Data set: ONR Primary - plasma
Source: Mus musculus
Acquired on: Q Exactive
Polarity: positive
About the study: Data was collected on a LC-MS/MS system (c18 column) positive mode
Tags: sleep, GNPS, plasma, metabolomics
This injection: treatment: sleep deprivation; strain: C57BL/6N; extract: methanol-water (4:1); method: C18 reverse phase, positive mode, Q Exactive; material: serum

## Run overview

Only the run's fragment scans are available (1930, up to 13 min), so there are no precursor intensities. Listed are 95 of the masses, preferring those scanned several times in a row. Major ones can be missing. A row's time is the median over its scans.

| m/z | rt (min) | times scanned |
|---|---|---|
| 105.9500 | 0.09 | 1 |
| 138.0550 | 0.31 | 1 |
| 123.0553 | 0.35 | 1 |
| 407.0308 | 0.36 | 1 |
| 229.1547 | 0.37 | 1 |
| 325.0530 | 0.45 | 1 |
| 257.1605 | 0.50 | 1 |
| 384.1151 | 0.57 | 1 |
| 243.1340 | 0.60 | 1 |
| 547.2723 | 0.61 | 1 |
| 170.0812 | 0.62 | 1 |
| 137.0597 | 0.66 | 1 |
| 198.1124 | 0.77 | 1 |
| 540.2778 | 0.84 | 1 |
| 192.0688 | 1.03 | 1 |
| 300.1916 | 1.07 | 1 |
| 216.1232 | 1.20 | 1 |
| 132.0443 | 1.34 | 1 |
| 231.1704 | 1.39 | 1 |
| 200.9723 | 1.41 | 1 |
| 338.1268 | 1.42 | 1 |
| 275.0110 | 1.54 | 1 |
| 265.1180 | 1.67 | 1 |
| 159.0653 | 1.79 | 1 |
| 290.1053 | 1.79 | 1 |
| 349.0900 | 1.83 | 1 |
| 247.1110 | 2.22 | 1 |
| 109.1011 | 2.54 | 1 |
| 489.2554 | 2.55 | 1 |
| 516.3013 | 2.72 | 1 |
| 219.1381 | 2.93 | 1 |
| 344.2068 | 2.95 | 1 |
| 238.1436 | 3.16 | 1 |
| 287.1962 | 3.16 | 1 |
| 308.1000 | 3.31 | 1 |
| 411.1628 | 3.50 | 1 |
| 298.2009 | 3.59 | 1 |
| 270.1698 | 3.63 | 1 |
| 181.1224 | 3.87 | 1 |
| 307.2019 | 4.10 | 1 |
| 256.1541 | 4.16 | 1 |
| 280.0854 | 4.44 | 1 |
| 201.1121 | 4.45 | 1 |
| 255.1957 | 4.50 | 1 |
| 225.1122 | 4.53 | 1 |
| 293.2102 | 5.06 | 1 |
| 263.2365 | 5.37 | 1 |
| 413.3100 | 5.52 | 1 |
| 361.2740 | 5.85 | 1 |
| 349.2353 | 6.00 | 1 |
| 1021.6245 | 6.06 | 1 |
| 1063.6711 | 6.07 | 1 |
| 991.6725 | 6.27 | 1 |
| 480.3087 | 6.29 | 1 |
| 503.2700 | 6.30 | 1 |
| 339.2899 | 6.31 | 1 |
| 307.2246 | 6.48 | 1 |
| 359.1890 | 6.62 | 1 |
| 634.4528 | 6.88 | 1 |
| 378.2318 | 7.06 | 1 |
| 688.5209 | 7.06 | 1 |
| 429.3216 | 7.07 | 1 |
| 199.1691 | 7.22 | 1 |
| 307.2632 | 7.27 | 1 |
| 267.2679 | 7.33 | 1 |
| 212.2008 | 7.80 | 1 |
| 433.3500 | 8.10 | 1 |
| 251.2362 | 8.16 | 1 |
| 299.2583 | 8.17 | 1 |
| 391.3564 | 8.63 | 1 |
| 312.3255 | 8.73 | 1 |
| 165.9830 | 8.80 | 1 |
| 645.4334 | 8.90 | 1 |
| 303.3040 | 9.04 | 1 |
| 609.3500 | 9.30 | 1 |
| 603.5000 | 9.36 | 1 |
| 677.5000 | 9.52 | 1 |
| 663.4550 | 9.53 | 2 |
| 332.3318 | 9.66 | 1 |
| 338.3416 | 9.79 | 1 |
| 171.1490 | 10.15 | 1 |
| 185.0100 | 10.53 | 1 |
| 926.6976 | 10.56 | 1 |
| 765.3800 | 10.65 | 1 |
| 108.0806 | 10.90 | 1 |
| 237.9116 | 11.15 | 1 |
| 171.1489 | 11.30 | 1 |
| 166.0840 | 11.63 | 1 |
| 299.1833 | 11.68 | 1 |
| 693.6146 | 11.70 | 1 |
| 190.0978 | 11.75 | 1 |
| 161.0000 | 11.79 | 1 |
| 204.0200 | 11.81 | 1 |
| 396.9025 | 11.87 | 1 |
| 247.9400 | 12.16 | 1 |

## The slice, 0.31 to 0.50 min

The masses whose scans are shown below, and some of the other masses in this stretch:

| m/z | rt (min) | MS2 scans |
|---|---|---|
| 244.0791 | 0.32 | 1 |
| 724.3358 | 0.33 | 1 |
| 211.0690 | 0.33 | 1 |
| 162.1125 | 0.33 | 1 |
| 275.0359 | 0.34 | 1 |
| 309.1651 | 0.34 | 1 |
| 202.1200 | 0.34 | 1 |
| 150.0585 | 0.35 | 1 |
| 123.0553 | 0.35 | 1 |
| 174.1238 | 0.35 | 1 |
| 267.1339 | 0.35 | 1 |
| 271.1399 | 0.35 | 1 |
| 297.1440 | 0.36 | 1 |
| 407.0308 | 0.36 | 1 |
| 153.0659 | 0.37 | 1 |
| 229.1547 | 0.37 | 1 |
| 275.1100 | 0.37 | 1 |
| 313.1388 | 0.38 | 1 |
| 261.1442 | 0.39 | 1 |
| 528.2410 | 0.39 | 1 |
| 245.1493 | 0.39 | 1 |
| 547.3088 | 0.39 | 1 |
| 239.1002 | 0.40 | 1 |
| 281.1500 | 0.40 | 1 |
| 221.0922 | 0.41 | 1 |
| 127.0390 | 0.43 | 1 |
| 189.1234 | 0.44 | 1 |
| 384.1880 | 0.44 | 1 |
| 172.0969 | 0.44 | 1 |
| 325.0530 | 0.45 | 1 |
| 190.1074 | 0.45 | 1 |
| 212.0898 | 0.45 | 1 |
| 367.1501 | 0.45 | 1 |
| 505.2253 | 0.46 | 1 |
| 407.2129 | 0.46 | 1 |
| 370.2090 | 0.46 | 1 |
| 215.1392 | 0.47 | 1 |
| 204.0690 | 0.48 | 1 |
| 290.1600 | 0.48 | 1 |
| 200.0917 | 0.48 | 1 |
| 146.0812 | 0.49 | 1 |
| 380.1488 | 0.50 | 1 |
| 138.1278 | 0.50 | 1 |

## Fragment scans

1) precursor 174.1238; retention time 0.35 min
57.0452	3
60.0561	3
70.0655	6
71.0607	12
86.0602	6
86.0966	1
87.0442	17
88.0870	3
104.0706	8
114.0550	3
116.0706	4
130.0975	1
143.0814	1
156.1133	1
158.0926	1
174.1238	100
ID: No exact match. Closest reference: Symmetric dimethylarginine, CN=C(NC)NCCCC(N)C(=O)O ([M+H]+ 203.1503), shifted by -29.0265 (-CH3N). That gives C7H15N3O2 ([M+H]+). The formula is firmer than the structure.
Peak assignments:
- 57.0452 C2H5N2+ (C5H11NO2 lost)
- 70.0655 C4H8N+ (C3H8N2O2 lost)
- 71.0607 C3H7N2+ (C4H9NO2 lost)
- 86.0602 C4H8NO+ (C3H8N2O lost)
- 87.0442 C4H7O2+ (C3H9N3 lost)
- 88.0870 C3H10N3+ (C4H6O2 lost)
- 104.0706 C4H10NO2+ (C3H6N2 lost)
- 116.0706 C5H10NO2+ (C2H6N2 lost)
- 143.0814 C6H11N2O2+ (CH5N lost)
- 174.1238 C7H16N3O2+ precursor

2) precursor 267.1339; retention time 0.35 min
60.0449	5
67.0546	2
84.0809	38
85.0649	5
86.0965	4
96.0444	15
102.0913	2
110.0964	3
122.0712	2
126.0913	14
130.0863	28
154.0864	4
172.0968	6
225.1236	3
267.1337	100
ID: Ion C13H19N2O4+, likely [M+H]+ of C13H18N2O4; structure open. Likely class: Carboxylic acids and derivatives.
Peak assignments:
- 60.0449 C2H6NO+
- 67.0546 C5H7+
- 84.0809 C5H10N+ (C8H9NO4 lost)
- 85.0649 C5H9O+ (C8H10N2O3 lost)
- 86.0965 C5H12N+ (C8H7NO4 lost)
- 96.0444 C5H6NO+ (C8H13NO3 lost)
- 102.0913 C5H12NO+ (C8H7NO3 lost)
- 110.0964 C7H12N+ (C6H7NO4 lost)
- 126.0913 C7H12NO+ (C6H7NO3 lost)
- 130.0863 C6H12NO2+ (C7H7NO2 lost)
- 154.0864 C8H12NO2+ (C5H7NO2 lost)
- 172.0968 C8H14NO3+ (C5H5NO lost)
- 225.1236 C11H17N2O3+ (C2H2O lost)
- 267.1337 C13H19N2O4+ precursor
Structure candidates for C13H18N2O4 [M+H]+, most likely first:
- 0.12 CC(=O)NC(CCCCn1ccc(=O)cc1)C(=O)O (in silico)
- 0.03 CC(=O)NC(CCCC[n+]1cccc(O)c1)C(=O)[O-] (in silico)
- 0.85 other

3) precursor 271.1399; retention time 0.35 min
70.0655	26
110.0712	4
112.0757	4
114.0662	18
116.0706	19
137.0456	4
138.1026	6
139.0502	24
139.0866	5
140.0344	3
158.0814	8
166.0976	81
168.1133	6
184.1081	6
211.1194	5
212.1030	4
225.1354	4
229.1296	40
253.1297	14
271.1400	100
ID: Tentatively CC(=O)NC(CCCNc1nc(O)c(C)[nH]1)C(=O)O (C11H18N4O4, [M+H]+). Likely class: Carboxylic acids and derivatives.
Peak assignments:
- 70.0655 C4H8N+
- 110.0712 C5H8N3+ (C6H11NO4 lost)
- 112.0757 C6H10NO+ (C5H9N3O3 lost)
- 114.0662 C4H8N3O+ (C7H11NO3 lost)
- 116.0706 C5H10NO2+ (C6H9N3O2 lost)
- 137.0456 C5H5N4O+ (C6H14O3 lost)
- 138.1026 C7H12N3+ (C4H7NO4 lost)
- 139.0502 C6H7N2O2+ (C5H12N2O2 lost)
- 139.0866 C7H11N2O+ (C4H8N2O3 lost)
- 140.0344 C6H6NO3+ (C5H13N3O lost)
- 158.0814 C7H12NO3+ (C4H7N3O lost)
- 166.0976 C8H12N3O+ (C3H7NO3 lost)
- 168.1133 C8H14N3O+ (C3H5NO3 lost)
- 184.1081 C8H14N3O2+ (C3H5NO2 lost)
- 211.1194 C9H15N4O2+ (C2H4O2 lost)
- 212.1030 C9H14N3O3+ (C2H5NO lost)
- 225.1354 C10H17N4O2+ (CH2O2 lost)
- 229.1296 C9H17N4O3+ (C2H2O lost)
- 253.1297 C11H17N4O3+ (H2O lost)
- 271.1400 C11H19N4O4+ precursor
Structure candidates for C11H18N4O4 [M+H]+, most likely first:
- 0.52 CC(=O)NC(CCCNc1nc(O)c(C)[nH]1)C(=O)O
- 0.48 other

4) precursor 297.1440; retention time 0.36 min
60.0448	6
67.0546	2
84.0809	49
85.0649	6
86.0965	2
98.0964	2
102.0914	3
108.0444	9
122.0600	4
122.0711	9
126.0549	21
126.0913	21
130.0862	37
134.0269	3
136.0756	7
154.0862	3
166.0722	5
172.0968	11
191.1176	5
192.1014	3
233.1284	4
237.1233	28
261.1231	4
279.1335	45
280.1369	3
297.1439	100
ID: Composition C14H21N2O5+; not identified further. Likely class: Carboxylic acids and derivatives.
Peak assignments:
- 60.0448 C2H6NO+
- 67.0546 C5H7+
- 84.0809 C5H10N+
- 85.0649 C5H9O+
- 86.0965 C5H12N+
- 98.0964 C6H12N+ (C8H9NO5 lost)
- 102.0914 C5H12NO+ (C9H9NO4 lost)
- 108.0444 C6H6NO+ (C8H15NO4 lost)
- 122.0600 C7H8NO+ (C7H13NO4 lost)
- 126.0549 C6H8NO2+ (C8H13NO3 lost)
- 126.0913 C7H12NO+ (C7H9NO4 lost)
- 130.0862 C6H12NO2+ (C8H9NO3 lost)
- 136.0756 C8H10NO+ (C6H11NO4 lost)
- 154.0862 C8H12NO2+ (C6H9NO3 lost)
- 172.0968 C8H14NO3+ (C6H7NO2 lost)
- 191.1176 C11H15N2O+ (C3H6O4 lost)
- 192.1014 C11H14NO2+ (C3H7NO3 lost)
- 233.1284 C13H17N2O2+ (CH2O2 + H2O lost)
- 237.1233 C12H17N2O3+ (C2H4O2 lost)
- 261.1231 C14H17N2O3+ (2 H2O lost)
- 279.1335 C14H19N2O4+ (H2O lost)
- 297.1439 C14H21N2O5+ precursor
Structure candidates, most likely first:
- 0.10 CC(=O)NC(CCCC[n+]1ccc(CO)c(O)c1)C(=O)O as [M]+
- 0.08 CC(=O)NC(CCCC[n+]1cc(O)cc(CO)c1)C(=O)O as [M]+
- 0.07 CC(=O)NC(CCCC[n+]1cc([O-])ccc1CO)C(=O)O as [M]+
- 0.75 other

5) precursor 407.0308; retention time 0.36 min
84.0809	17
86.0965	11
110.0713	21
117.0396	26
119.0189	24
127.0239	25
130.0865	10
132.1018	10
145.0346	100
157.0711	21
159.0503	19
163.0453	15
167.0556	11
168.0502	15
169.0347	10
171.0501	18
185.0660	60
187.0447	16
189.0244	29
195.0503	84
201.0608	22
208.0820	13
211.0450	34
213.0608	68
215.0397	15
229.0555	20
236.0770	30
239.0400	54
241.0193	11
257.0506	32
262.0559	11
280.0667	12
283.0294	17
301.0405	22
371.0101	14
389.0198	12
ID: Losses from the precursor: H2O to 389.0198, 2 H2O to 371.0101. Fragments with one fitting formula: 132.1018 C6H14NO2+, 130.0865 C6H12NO2+, 110.0713 C5H8N3+, 86.0965 C5H12N+, 84.0809 C5H10N+. Commonly read as 110.0713 (histidine immonium), 84.0809 (lysine or pipecolate immonium), though other structures fit.

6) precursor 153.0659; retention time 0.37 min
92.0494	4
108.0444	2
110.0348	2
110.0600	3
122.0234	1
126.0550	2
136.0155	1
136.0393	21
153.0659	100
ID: N1-Methyl-2-pyridone-5-carboxamide, Cn1cc(C(N)=O)ccc1=O; C7H8N2O2, [M+H]+. No standard was run. Likely class: Pyridines and derivatives.
Peak assignments:
- 92.0494 C6H6N+ (CH3NO2 lost)
- 108.0444 C6H6NO+ (CH3NO lost)
- 110.0600 C6H8NO+ (HNCO lost)
- 122.0234 C6H4NO2+ (CH5N lost)
- 126.0550 C6H8NO2+ (HCN lost)
- 136.0393 C7H6NO2+ (NH3 lost)
- 153.0659 C7H9N2O2+ precursor
Structure candidates for C7H8N2O2 [M+H]+, most likely first:
- 0.94 N1-Methyl-2-pyridone-5-carboxamide, Cn1cc(C(N)=O)ccc1=O
- 0.06 other

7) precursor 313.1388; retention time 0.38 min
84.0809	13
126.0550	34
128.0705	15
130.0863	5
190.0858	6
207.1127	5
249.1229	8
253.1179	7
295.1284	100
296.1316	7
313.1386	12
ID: Ion C14H21N2O6+, likely [M+H]+ of C14H20N2O6; structure open. Likely class: Carboxylic acids and derivatives.
Peak assignments:
- 84.0809 C5H10N+
- 126.0550 C6H8NO2+ (C8H13NO4 lost)
- 128.0705 C6H10NO2+ (C8H11NO4 lost)
- 130.0863 C6H12NO2+ (C8H9NO4 lost)
- 190.0858 C11H12NO2+ (C3H9NO4 lost)
- 207.1127 C11H15N2O2+ (C3H6O4 lost)
- 249.1229 C13H17N2O3+ (CH2O2 + H2O lost)
- 253.1179 C12H17N2O4+ (C2H4O2 lost)
- 295.1284 C14H19N2O5+ (H2O lost)
- 313.1386 C14H21N2O6+ precursor

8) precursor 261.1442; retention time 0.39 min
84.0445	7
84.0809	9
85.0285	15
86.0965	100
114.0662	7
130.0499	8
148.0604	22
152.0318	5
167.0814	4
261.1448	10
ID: [M+H]+ of C11H20N2O5. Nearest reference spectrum Leu-Glu, CC(C)CC(N)C(=O)NC(CCC(=O)O)C(=O)O; the fit is partial, so an isomer is as likely. Class: Organic acids and derivatives > Carboxylic acids and derivatives.
Peak assignments:
- 84.0445 C4H6NO+ (C7H15NO4 lost)
- 84.0809 C5H10N+ (C6H11NO5 lost)
- 85.0285 C4H5O2+ (C7H16N2O3 lost)
- 86.0965 C5H12N+ (C6H9NO5 lost)
- 130.0499 C5H8NO3+ (C6H13NO2 lost)
- 148.0604 C5H10NO4+ (C6H11NO lost)
- 261.1448 C11H21N2O5+ precursor

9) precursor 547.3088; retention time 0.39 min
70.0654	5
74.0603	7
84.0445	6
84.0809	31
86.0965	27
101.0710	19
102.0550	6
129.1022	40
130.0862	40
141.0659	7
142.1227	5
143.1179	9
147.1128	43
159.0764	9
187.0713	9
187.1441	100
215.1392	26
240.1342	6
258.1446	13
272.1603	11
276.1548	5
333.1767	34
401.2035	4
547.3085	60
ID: Ion C23H43N6O9+, likely [M+H]+ of C23H42N6O9; structure open. Likely class: Polypeptides.
Peak assignments:
- 70.0654 C4H8N+
- 74.0603 C3H8NO+
- 84.0445 C4H6NO+
- 84.0809 C5H10N+
- 86.0965 C5H12N+
- 101.0710 C4H9N2O+
- 102.0550 C4H8NO2+
- 129.1022 C6H13N2O+
- 130.0862 C6H12NO2+
- 141.0659 C6H9N2O2+
- 142.1227 C8H16NO+
- 143.1179 C7H15N2O+
- 147.1128 C6H15N2O2+
- 159.0764 C6H11N2O3+
- 187.0713 C7H11N2O4+
- 187.1441 C9H19N2O2+
- 215.1392 C10H19N2O3+
- 240.1342 C11H18N3O3+
- 258.1446 C11H20N3O4+
- 272.1603 C12H22N3O4+
- 276.1548 C11H22N3O5+
- 333.1767 C13H25N4O6+
- 401.2035 C17H29N4O7+ (C6H14N2O2 lost)
- 547.3085 C23H43N6O9+ precursor

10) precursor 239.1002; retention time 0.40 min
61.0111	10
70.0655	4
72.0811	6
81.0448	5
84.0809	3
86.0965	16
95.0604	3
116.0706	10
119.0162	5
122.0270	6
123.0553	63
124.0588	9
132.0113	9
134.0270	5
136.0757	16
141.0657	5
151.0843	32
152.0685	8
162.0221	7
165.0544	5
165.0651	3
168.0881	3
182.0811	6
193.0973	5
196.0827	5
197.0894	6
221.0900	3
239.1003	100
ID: Likely 2,5-Bis(acetylamino)pentanoic acid, CC(=O)NCCCC(NC(C)=O)C(=O)O (C9H16N2O4, [M+Na]+). This ion alone may not settle the call.
Peak assignments:
- 70.0655 C4H8N+ (C5H8NNaO4 lost)
- 72.0811 C4H10N+ (C5H6NNaO4 lost)
- 81.0448 C4H5N2+ (C5H11NaO4 lost)
- 84.0809 C5H10N+ (C4H6NNaO4 lost)
- 86.0965 C5H12N+ (C4H4NNaO4 lost)
- 95.0604 C5H7N2+ (C4H9NaO4 lost)
- 116.0706 C5H10NO2+ (C4H6NNaO2 lost)
- 123.0553 C6H7N2O+
- 136.0757 C8H10NO+
- 141.0657 C6H9N2O2+ (C3H7NaO2 lost)
- 151.0843 C6H12N2NaO+ (C3H4O3 lost)
- 152.0685 C6H11NNaO2+ (C3H5NO2 lost)
- 165.0544 C9H9O3+
- 165.0651 C8H9N2O2+
- 182.0811 C9H12NO3+
- 197.0894 C7H14N2NaO3+ (C2H2O lost)
- 221.0900 C9H14N2NaO3+ (H2O lost)
- 239.1003 C9H16N2NaO4+ precursor

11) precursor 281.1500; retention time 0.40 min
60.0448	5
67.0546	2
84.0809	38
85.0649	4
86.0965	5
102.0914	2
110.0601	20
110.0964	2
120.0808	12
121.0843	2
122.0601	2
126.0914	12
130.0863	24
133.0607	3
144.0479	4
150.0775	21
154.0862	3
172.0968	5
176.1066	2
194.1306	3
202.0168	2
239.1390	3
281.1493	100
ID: Composition C14H21N2O4+; not identified further. Likely class: Carboxylic acids and derivatives.
Peak assignments:
- 60.0448 C2H6NO+
- 67.0546 C5H7+
- 84.0809 C5H10N+ (C9H11NO4 lost)
- 85.0649 C5H9O+ (C9H12N2O3 lost)
- 86.0965 C5H12N+ (C9H9NO4 lost)
- 102.0914 C5H12NO+ (C9H9NO3 lost)
- 110.0601 C6H8NO+ (C8H13NO3 lost)
- 110.0964 C7H12N+ (C7H9NO4 lost)
- 120.0808 C8H10N+ (C6H11NO4 lost)
- 122.0601 C7H8NO+ (C7H13NO3 lost)
- 126.0914 C7H12NO+ (C7H9NO3 lost)
- 130.0863 C6H12NO2+ (C8H9NO2 lost)
- 133.0607 C4H9N2O3+ (C10H12O lost)
- 154.0862 C8H12NO2+ (C6H9NO2 lost)
- 172.0968 C8H14NO3+ (C6H7NO lost)
- 176.1066 C11H14NO+ (C3H7NO3 lost)
- 239.1390 C12H19N2O3+ (C2H2O lost)
- 281.1493 C14H21N2O4+ precursor

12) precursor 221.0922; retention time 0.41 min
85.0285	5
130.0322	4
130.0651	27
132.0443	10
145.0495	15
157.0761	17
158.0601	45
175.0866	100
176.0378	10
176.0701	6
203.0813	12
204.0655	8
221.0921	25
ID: Ion C11H13N2O3+, likely [M+H]+ of C11H12N2O3; structure open.
Peak assignments:
- 85.0285 C4H5O2+ (C7H8N2O lost)
- 130.0651 C9H8N+ (C2H5NO3 lost)
- 132.0443 C8H6NO+ (C3H7NO2 lost)
- 157.0761 C10H9N2+ (CH2O2 + H2O lost)
- 158.0601 C10H8NO+ (CH5NO2 lost)
- 175.0866 C10H11N2O+ (CH2O2 lost)
- 176.0701 C10H10NO2+ (CH3NO lost)
- 203.0813 C11H11N2O2+ (H2O lost)
- 204.0655 C11H10NO3+ (NH3 lost)
- 221.0921 C11H13N2O3+ precursor
Structure candidates for C11H12N2O3 [M+H]+, most likely first:
- 0.37 Oxindolylalanine, NC(CC1C(=O)Nc2ccccc21)C(=O)O
- 0.04 O=C(O)C1CC2c3ccccc3NOC2N1
- 0.04 2-(3-amino-2-oxo-3,4-dihydro-1H-quinolin-4-yl)acetic acid, NC1C(=O)Nc2ccccc2C1CC(=O)O
- 0.03 O=C(O)C1CC2(O)c3ccccc3NC2N1
- 0.52 other

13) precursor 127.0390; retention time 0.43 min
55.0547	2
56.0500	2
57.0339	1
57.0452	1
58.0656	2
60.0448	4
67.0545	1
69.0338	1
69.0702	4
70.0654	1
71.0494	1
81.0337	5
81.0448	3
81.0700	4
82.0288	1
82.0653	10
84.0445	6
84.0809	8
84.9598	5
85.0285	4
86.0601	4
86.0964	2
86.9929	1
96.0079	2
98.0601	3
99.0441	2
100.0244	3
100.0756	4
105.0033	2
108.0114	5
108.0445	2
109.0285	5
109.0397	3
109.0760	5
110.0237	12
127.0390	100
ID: Losses from the precursor: H2O to 109.0285, CO to 99.0441, C2H2O to 85.0285, CH2O2 to 81.0337. Fragments with one fitting formula: 109.0285 C6H5O2+, 99.0441 C5H7O2+, 96.0079 C4H2NO2+, 85.0285 C4H5O2+, 82.0288 C4H4NO+, 81.0448 C4H5N2+, 81.0337 C5H5O+, 71.0494 C4H7O+, 69.0338 C4H5O+, 67.0545 C5H7+, 57.0452 C2H5N2+, 57.0339 C3H5O+, 55.0547 C4H7+.

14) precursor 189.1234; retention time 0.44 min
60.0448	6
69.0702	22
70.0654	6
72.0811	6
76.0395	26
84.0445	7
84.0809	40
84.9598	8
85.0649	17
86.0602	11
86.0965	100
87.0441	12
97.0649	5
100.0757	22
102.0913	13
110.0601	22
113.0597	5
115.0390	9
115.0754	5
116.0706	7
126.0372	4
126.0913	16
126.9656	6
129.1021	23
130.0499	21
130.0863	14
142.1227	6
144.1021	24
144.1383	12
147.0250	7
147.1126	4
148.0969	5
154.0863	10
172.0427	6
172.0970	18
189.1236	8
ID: Ion C8H17N2O3+, likely [M+H]+ of C8H16N2O3; structure open. Likely class: Carboxylic acids and derivatives.
Peak assignments:
- 60.0448 C2H6NO+ (C6H11NO2 lost)
- 69.0702 C5H9+ (C3H8N2O3 lost)
- 70.0654 C4H8N+ (C4H9NO3 lost)
- 72.0811 C4H10N+ (C4H7NO3 lost)
- 76.0395 C2H6NO2+ (C6H11NO lost)
- 84.0445 C4H6NO+ (C4H11NO2 lost)
- 84.0809 C5H10N+ (C3H7NO3 lost)
- 85.0649 C5H9O+ (C3H8N2O2 lost)
- 86.0602 C4H8NO+ (C4H9NO2 lost)
- 86.0965 C5H12N+ (C3H5NO3 lost)
- 87.0441 C4H7O2+ (C4H10N2O lost)
- 97.0649 C6H9O+ (C2H8N2O2 lost)
- 100.0757 C5H10NO+ (C3H7NO2 lost)
- 102.0913 C5H12NO+ (C3H5NO2 lost)
- 110.0601 C6H8NO+
- 113.0597 C6H9O2+ (C2H8N2O lost)
- 115.0390 C5H7O3+ (C3H10N2 lost)
- 115.0754 C6H11O2+ (C2H6N2O lost)
- 116.0706 C5H10NO2+ (C3H7NO lost)
- 126.0913 C7H12NO+ (CH5NO2 lost)
- 129.1021 C6H13N2O+ (C2H4O2 lost)
- 130.0499 C5H8NO3+ (C3H9N lost)
- 130.0863 C6H12NO2+ (C2H5NO lost)
- 144.1021 C7H14NO2+ (CH3NO lost)
- 147.1126 C6H15N2O2+ (C2H2O lost)
- 148.0969 C6H14NO3+ (C2H3N lost)
- 154.0863 C8H12NO2+ (H2O + NH3 lost)
- 172.0970 C8H14NO3+ (NH3 lost)
- 189.1236 C8H17N2O3+ precursor
Structure candidates for C8H16N2O3 [M+H]+, most likely first:
- 0.15 N-alpha-acetyllysine, CC(=O)NC(CCCCN)C(=O)O
- 0.85 other

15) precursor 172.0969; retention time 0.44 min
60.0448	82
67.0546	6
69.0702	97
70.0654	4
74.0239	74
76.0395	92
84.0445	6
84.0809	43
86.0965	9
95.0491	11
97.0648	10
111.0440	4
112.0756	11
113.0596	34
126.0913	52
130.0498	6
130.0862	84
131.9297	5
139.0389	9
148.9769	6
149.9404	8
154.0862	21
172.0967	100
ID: Elutes with scan 14, and together they fit one molecule, C8H16N2O3, as [M+H]+ there and [M+H-NH3]+ here. The ion is then C8H14NO3+.
Peak assignments:
- 60.0448 C2H6NO+ (C6H8O2 lost)
- 67.0546 C5H7+ (C3H7NO3 lost)
- 69.0702 C5H9+ (C3H5NO3 lost)
- 70.0654 C4H8N+ (C4H6O3 lost)
- 74.0239 C2H4NO2+ (C6H10O lost)
- 76.0395 C2H6NO2+ (C6H8O lost)
- 84.0445 C4H6NO+ (C4H8O2 lost)
- 84.0809 C5H10N+ (C3H4O3 lost)
- 86.0965 C5H12N+ (C3H2O3 lost)
- 95.0491 C6H7O+ (C2H7NO2 lost)
- 97.0648 C6H9O+ (C2H5NO2 lost)
- 111.0440 C6H7O2+ (C2H7NO lost)
- 112.0756 C6H10NO+ (C2H4O2 lost)
- 113.0596 C6H9O2+ (C2H5NO lost)
- 126.0913 C7H12NO+ (CH2O2 lost)
- 130.0498 C5H8NO3+ (C3H6 lost)
- 130.0862 C6H12NO2+ (C2H2O lost)
- 154.0862 C8H12NO2+ (H2O lost)
- 172.0967 C8H14NO3+ precursor

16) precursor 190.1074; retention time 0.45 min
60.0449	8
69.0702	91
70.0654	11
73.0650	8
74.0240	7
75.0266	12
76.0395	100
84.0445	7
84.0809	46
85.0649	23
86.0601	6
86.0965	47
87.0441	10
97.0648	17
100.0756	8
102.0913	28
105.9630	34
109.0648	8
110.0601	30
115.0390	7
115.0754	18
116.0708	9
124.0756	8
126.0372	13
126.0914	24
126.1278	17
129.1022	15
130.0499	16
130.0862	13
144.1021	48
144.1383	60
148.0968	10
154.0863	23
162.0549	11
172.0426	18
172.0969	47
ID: Composition C8H16NO4+; not identified further. Likely class: Carboxylic acids and derivatives.
Peak assignments:
- 60.0449 C2H6NO+ (C6H10O3 lost)
- 69.0702 C5H9+ (C3H7NO4 lost)
- 70.0654 C4H8N+ (C4H8O4 lost)
- 73.0650 C4H9O+ (C4H7NO3 lost)
- 74.0240 C2H4NO2+ (C6H12O2 lost)
- 76.0395 C2H6NO2+ (C6H10O2 lost)
- 84.0445 C4H6NO+ (C4H10O3 lost)
- 84.0809 C5H10N+ (C3H6O4 lost)
- 85.0649 C5H9O+ (C3H7NO3 lost)
- 86.0601 C4H8NO+ (C4H8O3 lost)
- 86.0965 C5H12N+ (C3H4O4 lost)
- 87.0441 C4H7O2+ (C4H9NO2 lost)
- 97.0648 C6H9O+ (C2H7NO3 lost)
- 100.0756 C5H10NO+ (C3H6O3 lost)
- 102.0913 C5H12NO+ (C3H4O3 lost)
- 109.0648 C7H9O+
- 110.0601 C6H8NO+
- 115.0390 C5H7O3+ (C3H9NO lost)
- 115.0754 C6H11O2+ (C2H5NO2 lost)
- 116.0708 C5H10NO2+ (C3H6O2 lost)
- 124.0756 C7H10NO+
- 126.0914 C7H12NO+ (CH2O2 + H2O lost)
- 130.0499 C5H8NO3+ (C3H8O lost)
- 130.0862 C6H12NO2+ (C2H4O2 lost)
- 144.1021 C7H14NO2+ (CH2O2 lost)
- 148.0968 C6H14NO3+ (C2H2O lost)
- 154.0863 C8H12NO2+ (2 H2O lost)
- 172.0969 C8H14NO3+ (H2O lost)

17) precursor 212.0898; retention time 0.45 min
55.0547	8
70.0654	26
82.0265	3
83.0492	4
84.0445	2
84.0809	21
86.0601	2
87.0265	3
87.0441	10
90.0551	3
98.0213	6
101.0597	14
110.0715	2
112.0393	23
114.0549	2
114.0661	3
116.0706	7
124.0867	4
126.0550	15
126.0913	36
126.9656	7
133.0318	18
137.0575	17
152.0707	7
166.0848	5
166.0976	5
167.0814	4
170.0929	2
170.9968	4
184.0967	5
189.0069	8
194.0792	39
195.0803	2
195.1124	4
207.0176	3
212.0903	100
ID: Ion C8H15NNaO4+, likely [M+Na]+ of C8H15NO4; structure open. Likely class: Carboxylic acids and derivatives. This ion alone may not settle the call.
Peak assignments:
- 55.0547 C4H7+ (C4H8NNaO4 lost)
- 70.0654 C4H8N+ (C4H7NaO4 lost)
- 82.0265 C2H5NNaO+ (C6H10O3 lost)
- 83.0492 C5H7O+ (C3H8NNaO3 lost)
- 84.0445 C4H6NO+ (C4H9NaO3 lost)
- 84.0809 C5H10N+ (C3H5NaO4 lost)
- 86.0601 C4H8NO+ (C4H7NaO3 lost)
- 87.0441 C4H7O2+ (C4H8NNaO2 lost)
- 90.0551 C3H8NO2+ (C5H7NaO2 lost)
- 98.0213 C2H5NNaO2+ (C6H10O2 lost)
- 101.0597 C5H9O2+ (C3H6NNaO2 lost)
- 112.0393 C5H6NO2+
- 114.0549 C5H8NO2+ (C3H7NaO2 lost)
- 116.0706 C5H10NO2+ (C3H5NaO2 lost)
- 126.0550 C6H8NO2+
- 126.0913 C7H12NO+ (CH3NaO3 lost)
- 137.0575 C6H10NaO2+ (C2H5NO2 lost)
- 152.0707 C8H10NO2+
- 166.0848 C7H13NNaO2+ (CH2O2 lost)
- 194.0792 C8H13NNaO3+ (H2O lost)
- 212.0903 C8H15NNaO4+ precursor

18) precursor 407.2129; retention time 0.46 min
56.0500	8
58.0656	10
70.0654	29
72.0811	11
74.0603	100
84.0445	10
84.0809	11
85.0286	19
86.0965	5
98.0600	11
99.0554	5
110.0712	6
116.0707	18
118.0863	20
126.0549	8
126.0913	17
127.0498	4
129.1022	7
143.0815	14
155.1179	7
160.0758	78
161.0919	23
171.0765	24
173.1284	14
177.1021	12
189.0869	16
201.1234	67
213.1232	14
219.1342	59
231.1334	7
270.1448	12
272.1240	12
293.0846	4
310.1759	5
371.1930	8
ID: Tentative composition C16H31N4O8+.
Peak assignments:
- 56.0500 C3H6N+
- 58.0656 C3H8N+
- 70.0654 C4H8N+
- 72.0811 C4H10N+
- 74.0603 C3H8NO+
- 84.0445 C4H6NO+
- 84.0809 C5H10N+
- 85.0286 C4H5O2+
- 86.0965 C5H12N+
- 98.0600 C5H8NO+
- 99.0554 C4H7N2O+
- 110.0712 C5H8N3+
- 116.0707 C5H10NO2+
- 118.0863 C5H12NO2+
- 126.0549 C6H8NO2+
- 126.0913 C7H12NO+
- 127.0498 C5H7N2O2+
- 129.1022 C6H13N2O+
- 143.0815 C6H11N2O2+
- 155.1179 C8H15N2O+
- 160.0758 C10H10NO+
- 161.0919 C6H13N2O3+
- 171.0765 C7H11N2O3+
- 173.1284 C8H17N2O2+
- 177.1021 C10H13N2O+
- 189.0869 C7H13N2O4+
- 201.1234 C9H17N2O3+
- 213.1232 C10H17N2O3+ (C6H14N2O5 lost)
- 219.1342 C9H19N2O4+ (C7H12N2O4 lost)
- 231.1334 C10H19N2O4+ (C6H12N2O4 lost)
- 270.1448 C12H20N3O4+ (C4H11NO4 lost)
- 272.1240 C11H18N3O5+ (C5H13NO3 lost)
- 310.1759 C15H24N3O4+
- 371.1930 C16H27N4O6+ (2 H2O lost)

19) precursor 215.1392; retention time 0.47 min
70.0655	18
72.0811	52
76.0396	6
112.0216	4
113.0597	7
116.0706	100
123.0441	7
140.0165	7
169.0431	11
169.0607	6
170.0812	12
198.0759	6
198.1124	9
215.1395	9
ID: Level 3: C10H18N2O3 | [M+H]+ | Valylproline or isomer | C1CC(C(=O)O)N(C(=O)C(N)C(C)C)C1. Belongs to Organic acids and derivatives > Carboxylic acids and derivatives.
Peak assignments:
- 70.0655 C4H8N+ (C6H11NO3 lost)
- 72.0811 C4H10N+ (C6H9NO3 lost)
- 116.0706 C5H10NO2+ (C5H9NO lost)
- 170.0812 C8H12NO3+ (C2H7N lost)
- 215.1395 C10H19N2O3+ precursor

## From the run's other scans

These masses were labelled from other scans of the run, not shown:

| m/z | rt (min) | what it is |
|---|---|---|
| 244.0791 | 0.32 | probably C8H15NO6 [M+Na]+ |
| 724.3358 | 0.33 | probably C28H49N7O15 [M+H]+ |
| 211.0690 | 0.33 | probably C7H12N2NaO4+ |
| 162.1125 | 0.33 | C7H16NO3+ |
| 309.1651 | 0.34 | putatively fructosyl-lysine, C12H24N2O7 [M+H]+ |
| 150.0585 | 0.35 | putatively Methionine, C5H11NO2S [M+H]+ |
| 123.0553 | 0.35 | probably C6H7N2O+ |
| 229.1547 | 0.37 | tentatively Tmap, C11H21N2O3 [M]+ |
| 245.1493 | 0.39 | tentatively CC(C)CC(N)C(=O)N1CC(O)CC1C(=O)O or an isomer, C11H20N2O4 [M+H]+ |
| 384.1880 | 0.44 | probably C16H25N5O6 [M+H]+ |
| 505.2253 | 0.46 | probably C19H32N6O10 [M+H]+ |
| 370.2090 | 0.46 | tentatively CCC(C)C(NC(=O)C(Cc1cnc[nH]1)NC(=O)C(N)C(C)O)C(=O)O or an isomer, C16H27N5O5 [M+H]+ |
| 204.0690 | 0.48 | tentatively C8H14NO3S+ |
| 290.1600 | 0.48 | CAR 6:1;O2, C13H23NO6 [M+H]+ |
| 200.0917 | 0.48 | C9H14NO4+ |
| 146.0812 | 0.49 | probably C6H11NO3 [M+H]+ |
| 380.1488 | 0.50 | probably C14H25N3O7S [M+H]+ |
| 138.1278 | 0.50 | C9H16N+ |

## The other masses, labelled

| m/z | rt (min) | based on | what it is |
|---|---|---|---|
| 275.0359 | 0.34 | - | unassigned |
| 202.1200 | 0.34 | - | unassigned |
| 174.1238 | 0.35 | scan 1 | probably C7H15N3O2 [M+H]+ |
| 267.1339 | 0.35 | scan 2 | probably C13H18N2O4 [M+H]+ |
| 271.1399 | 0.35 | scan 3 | tentatively CC(=O)NC(CCCNc1nc(O)c(C)[nH]1)C(=O)O, C11H18N4O4 [M+H]+ |
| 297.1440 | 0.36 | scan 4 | C14H21N2O5+ |
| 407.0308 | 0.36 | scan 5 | unassigned |
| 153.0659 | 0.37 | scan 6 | N1-Methyl-2-pyridone-5-carboxamide, C7H8N2O2 [M+H]+ |
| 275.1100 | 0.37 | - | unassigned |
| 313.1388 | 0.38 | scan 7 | probably C14H20N2O6 [M+H]+ |
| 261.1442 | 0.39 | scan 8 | tentatively Leu-Glu or an isomer, C11H20N2O5 [M+H]+ |
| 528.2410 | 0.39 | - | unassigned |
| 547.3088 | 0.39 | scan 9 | probably C23H42N6O9 [M+H]+ |
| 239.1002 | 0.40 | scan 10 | likely 2,5-Bis(acetylamino)pentanoic acid, C9H16N2O4 [M+Na]+ |
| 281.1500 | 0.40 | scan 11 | C14H21N2O4+ |
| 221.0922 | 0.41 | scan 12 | probably C11H12N2O3 [M+H]+ |
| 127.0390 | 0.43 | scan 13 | unassigned |
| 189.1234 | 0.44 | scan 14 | probably C8H16N2O3 [M+H]+ |
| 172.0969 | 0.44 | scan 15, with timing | probably [M+H-NH3]+ of the molecule that gives 189.1234 (C8H16N2O3) |
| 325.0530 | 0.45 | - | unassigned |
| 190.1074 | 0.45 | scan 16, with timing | probably [M+H]+ of the molecule that gives 212.0898 (C8H15NO4) |
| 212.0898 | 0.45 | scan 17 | probably C8H15NO4 [M+Na]+ |
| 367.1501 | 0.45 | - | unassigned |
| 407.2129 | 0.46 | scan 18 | tentatively C16H31N4O8+ |
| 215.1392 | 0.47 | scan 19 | tentatively Valylproline or an isomer, C10H18N2O3 [M+H]+ |

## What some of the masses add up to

- At 0.44 min, 2 masses probably come from one molecule, C8H16N2O3: 189.1234 [M+H]+ and 172.0969 [M+H-NH3]+.
- At 0.45 min, 2 masses probably come from one molecule, C8H15NO4: 212.0898 [M+Na]+ and 190.1074 [M+H]+.